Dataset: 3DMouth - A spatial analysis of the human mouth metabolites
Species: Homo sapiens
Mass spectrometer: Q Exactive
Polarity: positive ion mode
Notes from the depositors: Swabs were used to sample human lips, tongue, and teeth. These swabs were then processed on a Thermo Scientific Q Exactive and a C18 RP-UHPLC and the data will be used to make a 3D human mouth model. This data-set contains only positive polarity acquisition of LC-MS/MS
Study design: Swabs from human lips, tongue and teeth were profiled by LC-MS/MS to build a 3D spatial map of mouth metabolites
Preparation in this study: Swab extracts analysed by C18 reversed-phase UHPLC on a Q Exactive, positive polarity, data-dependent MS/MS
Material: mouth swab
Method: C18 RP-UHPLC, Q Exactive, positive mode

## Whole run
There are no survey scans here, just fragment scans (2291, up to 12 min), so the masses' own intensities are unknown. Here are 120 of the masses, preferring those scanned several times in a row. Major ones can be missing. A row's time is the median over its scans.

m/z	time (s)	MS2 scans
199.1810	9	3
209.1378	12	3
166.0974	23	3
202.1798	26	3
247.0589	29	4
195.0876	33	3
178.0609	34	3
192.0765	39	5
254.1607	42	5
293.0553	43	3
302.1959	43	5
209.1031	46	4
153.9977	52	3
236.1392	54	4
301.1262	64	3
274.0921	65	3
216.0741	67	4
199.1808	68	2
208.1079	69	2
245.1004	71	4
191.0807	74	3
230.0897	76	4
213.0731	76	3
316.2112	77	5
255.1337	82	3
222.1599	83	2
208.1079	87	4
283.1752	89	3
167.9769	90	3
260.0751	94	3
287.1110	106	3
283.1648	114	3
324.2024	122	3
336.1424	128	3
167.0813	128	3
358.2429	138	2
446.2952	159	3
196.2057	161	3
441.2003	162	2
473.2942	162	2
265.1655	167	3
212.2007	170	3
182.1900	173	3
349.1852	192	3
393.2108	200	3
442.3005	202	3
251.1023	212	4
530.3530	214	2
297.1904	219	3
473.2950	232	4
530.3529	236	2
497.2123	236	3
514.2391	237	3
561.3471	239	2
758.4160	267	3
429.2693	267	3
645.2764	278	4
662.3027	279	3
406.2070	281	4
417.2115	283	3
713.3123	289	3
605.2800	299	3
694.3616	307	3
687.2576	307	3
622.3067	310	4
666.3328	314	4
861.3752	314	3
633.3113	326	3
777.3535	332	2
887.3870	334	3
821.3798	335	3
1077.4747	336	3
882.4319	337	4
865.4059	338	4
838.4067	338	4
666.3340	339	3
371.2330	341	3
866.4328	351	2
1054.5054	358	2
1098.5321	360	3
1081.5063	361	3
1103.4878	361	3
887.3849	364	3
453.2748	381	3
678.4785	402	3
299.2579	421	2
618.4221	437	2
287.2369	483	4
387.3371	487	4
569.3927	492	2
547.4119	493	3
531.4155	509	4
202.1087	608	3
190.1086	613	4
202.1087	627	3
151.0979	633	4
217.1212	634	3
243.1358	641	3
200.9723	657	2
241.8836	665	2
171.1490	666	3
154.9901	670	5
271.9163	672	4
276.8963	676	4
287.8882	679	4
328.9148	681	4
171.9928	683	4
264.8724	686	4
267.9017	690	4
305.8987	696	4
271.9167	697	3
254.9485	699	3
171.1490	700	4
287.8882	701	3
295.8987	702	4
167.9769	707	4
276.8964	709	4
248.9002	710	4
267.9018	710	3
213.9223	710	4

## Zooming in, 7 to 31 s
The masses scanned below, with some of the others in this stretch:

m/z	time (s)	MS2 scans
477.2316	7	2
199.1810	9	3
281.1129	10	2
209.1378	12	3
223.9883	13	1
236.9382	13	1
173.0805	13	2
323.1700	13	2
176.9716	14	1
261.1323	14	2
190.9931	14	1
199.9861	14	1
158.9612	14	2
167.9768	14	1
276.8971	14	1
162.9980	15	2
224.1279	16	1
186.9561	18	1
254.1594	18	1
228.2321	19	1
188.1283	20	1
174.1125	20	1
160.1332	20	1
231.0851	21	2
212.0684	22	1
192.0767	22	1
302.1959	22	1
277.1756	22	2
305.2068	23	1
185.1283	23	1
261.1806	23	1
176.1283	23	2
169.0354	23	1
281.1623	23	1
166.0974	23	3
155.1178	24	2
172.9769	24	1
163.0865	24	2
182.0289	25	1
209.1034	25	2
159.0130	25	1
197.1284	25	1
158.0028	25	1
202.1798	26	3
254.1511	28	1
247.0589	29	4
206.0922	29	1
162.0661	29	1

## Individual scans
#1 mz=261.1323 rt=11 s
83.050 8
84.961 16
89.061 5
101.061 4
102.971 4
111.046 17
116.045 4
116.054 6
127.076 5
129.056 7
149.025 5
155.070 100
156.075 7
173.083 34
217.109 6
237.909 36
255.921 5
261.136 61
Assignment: Likely magnesium adduct ion: MgC12H19N3O2+. (p = 0.65)

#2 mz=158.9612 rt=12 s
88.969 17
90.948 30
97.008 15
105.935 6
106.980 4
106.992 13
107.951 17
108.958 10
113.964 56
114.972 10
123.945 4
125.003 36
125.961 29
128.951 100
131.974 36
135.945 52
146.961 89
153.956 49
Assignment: Reads as inorganic or metal-containing ion. (p = 0.80)

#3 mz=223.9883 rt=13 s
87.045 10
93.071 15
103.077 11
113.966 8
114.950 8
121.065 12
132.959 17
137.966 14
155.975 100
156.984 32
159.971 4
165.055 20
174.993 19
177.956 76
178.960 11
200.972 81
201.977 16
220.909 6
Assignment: Reads as inorganic or metal-containing ion. (p = 0.80)

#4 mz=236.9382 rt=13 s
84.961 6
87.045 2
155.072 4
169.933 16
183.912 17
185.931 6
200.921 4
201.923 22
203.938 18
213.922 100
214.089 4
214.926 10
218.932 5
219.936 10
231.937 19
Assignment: Reads as inorganic or metal-containing ion. (p = 0.80)

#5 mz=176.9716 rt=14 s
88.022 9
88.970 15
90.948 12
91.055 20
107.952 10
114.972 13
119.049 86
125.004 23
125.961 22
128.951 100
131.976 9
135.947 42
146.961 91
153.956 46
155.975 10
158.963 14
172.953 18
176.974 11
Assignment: Reads as inorganic or metal-containing ion. (p = 0.80)

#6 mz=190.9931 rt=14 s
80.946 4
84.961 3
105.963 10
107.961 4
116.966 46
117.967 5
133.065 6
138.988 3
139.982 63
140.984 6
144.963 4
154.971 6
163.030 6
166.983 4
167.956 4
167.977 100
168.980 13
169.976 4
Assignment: Reads as inorganic or metal-containing ion. (p = 0.80)

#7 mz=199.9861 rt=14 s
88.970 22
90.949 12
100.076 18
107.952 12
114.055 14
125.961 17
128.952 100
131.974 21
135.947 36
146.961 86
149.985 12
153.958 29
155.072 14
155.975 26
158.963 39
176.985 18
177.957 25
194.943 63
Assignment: Reads as inorganic or metal-containing ion. (p = 0.80)

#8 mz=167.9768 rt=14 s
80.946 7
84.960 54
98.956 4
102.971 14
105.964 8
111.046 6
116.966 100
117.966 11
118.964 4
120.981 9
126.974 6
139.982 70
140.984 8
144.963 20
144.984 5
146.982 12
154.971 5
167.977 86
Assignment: Reads as inorganic or metal-containing ion. (p = 0.80)

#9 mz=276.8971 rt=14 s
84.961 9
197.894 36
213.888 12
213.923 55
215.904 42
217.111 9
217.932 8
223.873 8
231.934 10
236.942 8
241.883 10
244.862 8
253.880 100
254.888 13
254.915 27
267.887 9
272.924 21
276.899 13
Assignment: Reads as inorganic or metal-containing ion. (p = 0.80)

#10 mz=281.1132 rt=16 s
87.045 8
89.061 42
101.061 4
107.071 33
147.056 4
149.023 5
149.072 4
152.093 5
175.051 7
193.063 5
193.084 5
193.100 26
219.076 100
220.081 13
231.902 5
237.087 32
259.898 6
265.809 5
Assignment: Best ion formula, uncertain: C13H17N2O5+. A better scan would help confirm this. (p = 0.70).
Possible structures for C13H18N2O6 [M+H-H2O]+ (probability):
Cc1ccc(NC(=O)OCCO)cc1NC(=O)OCCO, p=0.21
something else, p=0.79
Peak assignments:
237.087 C11H13N2O4+ (loss of C2H4O)
219.076 C11H11N2O3+ (loss of C2H6O2)
175.051 C9H7N2O2+
149.072 C8H9N2O+
147.056 C8H7N2O+
107.071 C4H11O3+

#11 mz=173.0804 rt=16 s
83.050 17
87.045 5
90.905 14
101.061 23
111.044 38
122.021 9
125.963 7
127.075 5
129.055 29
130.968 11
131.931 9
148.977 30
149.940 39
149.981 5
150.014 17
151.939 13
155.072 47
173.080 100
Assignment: Ion formula C8H13O4+; adduct and structure open.

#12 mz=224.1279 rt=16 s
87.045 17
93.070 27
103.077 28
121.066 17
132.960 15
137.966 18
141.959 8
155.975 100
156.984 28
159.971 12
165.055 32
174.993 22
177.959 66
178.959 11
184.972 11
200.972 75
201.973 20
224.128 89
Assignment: Ion formula C12H18NO3+; adduct and structure open. A better scan would help confirm this. Some main peaks are unassigned, so the spectrum may be mixed.

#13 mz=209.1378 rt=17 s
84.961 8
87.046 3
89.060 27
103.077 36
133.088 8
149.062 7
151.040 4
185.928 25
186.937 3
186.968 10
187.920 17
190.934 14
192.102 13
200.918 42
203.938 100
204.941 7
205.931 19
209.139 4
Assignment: Ion formula C9H21O5+; adduct and structure open. Some main peaks are unassigned, so the spectrum may be mixed.

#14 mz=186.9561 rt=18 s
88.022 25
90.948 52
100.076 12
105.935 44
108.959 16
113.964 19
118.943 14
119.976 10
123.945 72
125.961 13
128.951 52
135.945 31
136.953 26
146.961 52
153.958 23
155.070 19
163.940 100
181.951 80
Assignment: Reads as inorganic or metal-containing ion. (p = 0.80)

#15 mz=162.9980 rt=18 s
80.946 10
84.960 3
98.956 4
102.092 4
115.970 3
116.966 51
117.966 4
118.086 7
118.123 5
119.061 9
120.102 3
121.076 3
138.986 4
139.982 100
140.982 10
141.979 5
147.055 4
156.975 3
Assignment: Reads as inorganic or metal-containing ion. (p = 0.80)

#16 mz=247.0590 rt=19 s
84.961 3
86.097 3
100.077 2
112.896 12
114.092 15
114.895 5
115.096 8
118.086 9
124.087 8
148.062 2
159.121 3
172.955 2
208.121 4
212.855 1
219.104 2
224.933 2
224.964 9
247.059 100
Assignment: Fragments with one fitting formula: 124.087 C6H10N3+, 118.086 C5H12NO2+, 114.092 C6H12NO+, 86.097 C5H12N+.

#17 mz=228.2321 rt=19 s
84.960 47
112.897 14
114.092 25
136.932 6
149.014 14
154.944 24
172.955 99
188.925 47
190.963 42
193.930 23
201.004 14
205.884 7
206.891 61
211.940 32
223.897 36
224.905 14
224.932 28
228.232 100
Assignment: Best ion formula, uncertain: C14H30NO+. A better scan would help confirm this. Some main peaks are unassigned, so the spectrum may be mixed.

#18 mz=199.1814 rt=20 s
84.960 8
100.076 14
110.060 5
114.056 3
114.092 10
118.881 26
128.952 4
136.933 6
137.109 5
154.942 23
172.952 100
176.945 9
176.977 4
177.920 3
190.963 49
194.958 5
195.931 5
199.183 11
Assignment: Fragments with one fitting formula: 114.092 C6H12NO+, 100.076 C5H10NO+.

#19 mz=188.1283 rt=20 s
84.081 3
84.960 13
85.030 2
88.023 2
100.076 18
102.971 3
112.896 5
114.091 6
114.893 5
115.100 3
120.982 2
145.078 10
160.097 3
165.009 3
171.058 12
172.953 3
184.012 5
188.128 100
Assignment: Best ion formula, uncertain: C9H18NO3+.

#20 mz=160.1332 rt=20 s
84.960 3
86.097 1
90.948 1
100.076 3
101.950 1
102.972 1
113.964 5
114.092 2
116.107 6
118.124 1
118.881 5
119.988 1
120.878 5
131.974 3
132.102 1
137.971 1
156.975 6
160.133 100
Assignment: Ion formula C8H18NO2+; adduct and structure open.

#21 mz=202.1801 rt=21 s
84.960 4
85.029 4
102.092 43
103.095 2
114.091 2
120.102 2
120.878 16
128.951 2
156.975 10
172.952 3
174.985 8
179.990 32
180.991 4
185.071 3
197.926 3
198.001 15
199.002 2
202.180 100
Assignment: Tentatively 4-Hydroxy-1-(2-hydroxyethyl)-2,2,6,6-tetramethylpiperidine, CC1(C)CC(O)CC(C)(C)N1CCO or a related isomer (C11H23NO2, [M+H]+).

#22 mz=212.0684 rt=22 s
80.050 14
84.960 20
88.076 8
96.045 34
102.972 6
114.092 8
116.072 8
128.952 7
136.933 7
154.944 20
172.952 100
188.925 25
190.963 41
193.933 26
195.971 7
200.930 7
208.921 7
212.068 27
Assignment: Best ion formula, uncertain: C8H15KNO3+. This ion alone may not settle the call. Some main peaks are unassigned, so the spectrum may be mixed.

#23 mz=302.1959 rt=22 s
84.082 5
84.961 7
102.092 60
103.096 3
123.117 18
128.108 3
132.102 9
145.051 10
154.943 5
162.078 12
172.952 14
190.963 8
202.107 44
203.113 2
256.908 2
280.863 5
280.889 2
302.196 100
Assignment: Likely formula C15H27NO5 ([M+H]+, ion C15H28NO5+). A better scan would help confirm this. (p = 0.72).
Peak assignments:
302.196 C15H28NO5+ precursor
202.107 C9H16NO4+
132.102 C6H14NO2+
128.108 C7H14NO+
123.117 C9H15+
102.092 C5H12NO+

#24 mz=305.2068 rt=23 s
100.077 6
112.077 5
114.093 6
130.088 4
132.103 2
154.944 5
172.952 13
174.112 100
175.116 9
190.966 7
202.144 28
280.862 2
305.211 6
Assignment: Tentative formulas, best first: C14H29N2O5+ 0.17.

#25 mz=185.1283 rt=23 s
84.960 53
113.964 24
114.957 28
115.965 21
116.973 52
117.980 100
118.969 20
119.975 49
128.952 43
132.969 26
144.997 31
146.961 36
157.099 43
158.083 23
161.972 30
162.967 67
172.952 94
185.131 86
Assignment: Not annotated.

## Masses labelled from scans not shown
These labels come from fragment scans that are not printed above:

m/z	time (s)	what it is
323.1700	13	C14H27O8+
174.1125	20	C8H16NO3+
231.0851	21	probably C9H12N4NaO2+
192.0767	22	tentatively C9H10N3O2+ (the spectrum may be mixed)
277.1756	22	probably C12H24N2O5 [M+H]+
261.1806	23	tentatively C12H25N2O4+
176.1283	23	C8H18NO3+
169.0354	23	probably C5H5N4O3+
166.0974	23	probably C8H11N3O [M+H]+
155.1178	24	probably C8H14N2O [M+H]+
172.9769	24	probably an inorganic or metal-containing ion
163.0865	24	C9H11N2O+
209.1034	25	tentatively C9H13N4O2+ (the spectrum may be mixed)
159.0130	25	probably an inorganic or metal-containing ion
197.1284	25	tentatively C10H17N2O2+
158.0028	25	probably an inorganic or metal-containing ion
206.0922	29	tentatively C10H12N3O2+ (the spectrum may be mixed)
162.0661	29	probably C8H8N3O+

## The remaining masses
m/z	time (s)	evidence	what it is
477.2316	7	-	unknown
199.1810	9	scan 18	unknown
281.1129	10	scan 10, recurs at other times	tentatively C13H17N2O5+ (perhaps background, or a peak's tail)
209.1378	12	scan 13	probably C9H21O5+ (the spectrum may be mixed)
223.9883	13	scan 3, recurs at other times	probably an inorganic or metal-containing ion (perhaps background, or a peak's tail)
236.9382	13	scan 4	probably an inorganic or metal-containing ion
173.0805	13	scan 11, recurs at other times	probably C8H13O4+ (perhaps background, or a peak's tail)
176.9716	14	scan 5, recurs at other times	probably an inorganic or metal-containing ion (perhaps background, or a peak's tail)
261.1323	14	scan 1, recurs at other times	probably a magnesium adduct ion (perhaps background, or a peak's tail)
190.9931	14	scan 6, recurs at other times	probably an inorganic or metal-containing ion (perhaps background, or a peak's tail)
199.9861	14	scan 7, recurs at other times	probably an inorganic or metal-containing ion (perhaps background, or a peak's tail)
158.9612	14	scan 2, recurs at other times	probably an inorganic or metal-containing ion (perhaps background, or a peak's tail)
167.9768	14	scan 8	probably an inorganic or metal-containing ion
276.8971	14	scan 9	probably an inorganic or metal-containing ion
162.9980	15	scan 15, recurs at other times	probably an inorganic or metal-containing ion (perhaps background, or a peak's tail)
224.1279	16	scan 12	probably C12H18NO3+ (the spectrum may be mixed)
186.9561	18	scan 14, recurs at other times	probably an inorganic or metal-containing ion (perhaps background, or a peak's tail)
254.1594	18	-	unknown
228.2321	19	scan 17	tentatively C14H30NO+ (the spectrum may be mixed)
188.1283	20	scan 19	tentatively C9H18NO3+
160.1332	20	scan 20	probably C8H18NO2+
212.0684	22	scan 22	tentatively C8H15KNO3+ (the spectrum may be mixed)
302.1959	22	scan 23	probably C15H27NO5 [M+H]+
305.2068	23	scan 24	unknown
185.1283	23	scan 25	unknown
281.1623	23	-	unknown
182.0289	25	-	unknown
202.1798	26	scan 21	tentatively 4-Hydroxy-1-(2-hydroxyethyl)-2,2,6,6-tetramethylpiperidine or an isomer, C11H23NO2 [M+H]+, usually a lab contaminant
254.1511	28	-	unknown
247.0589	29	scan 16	unknown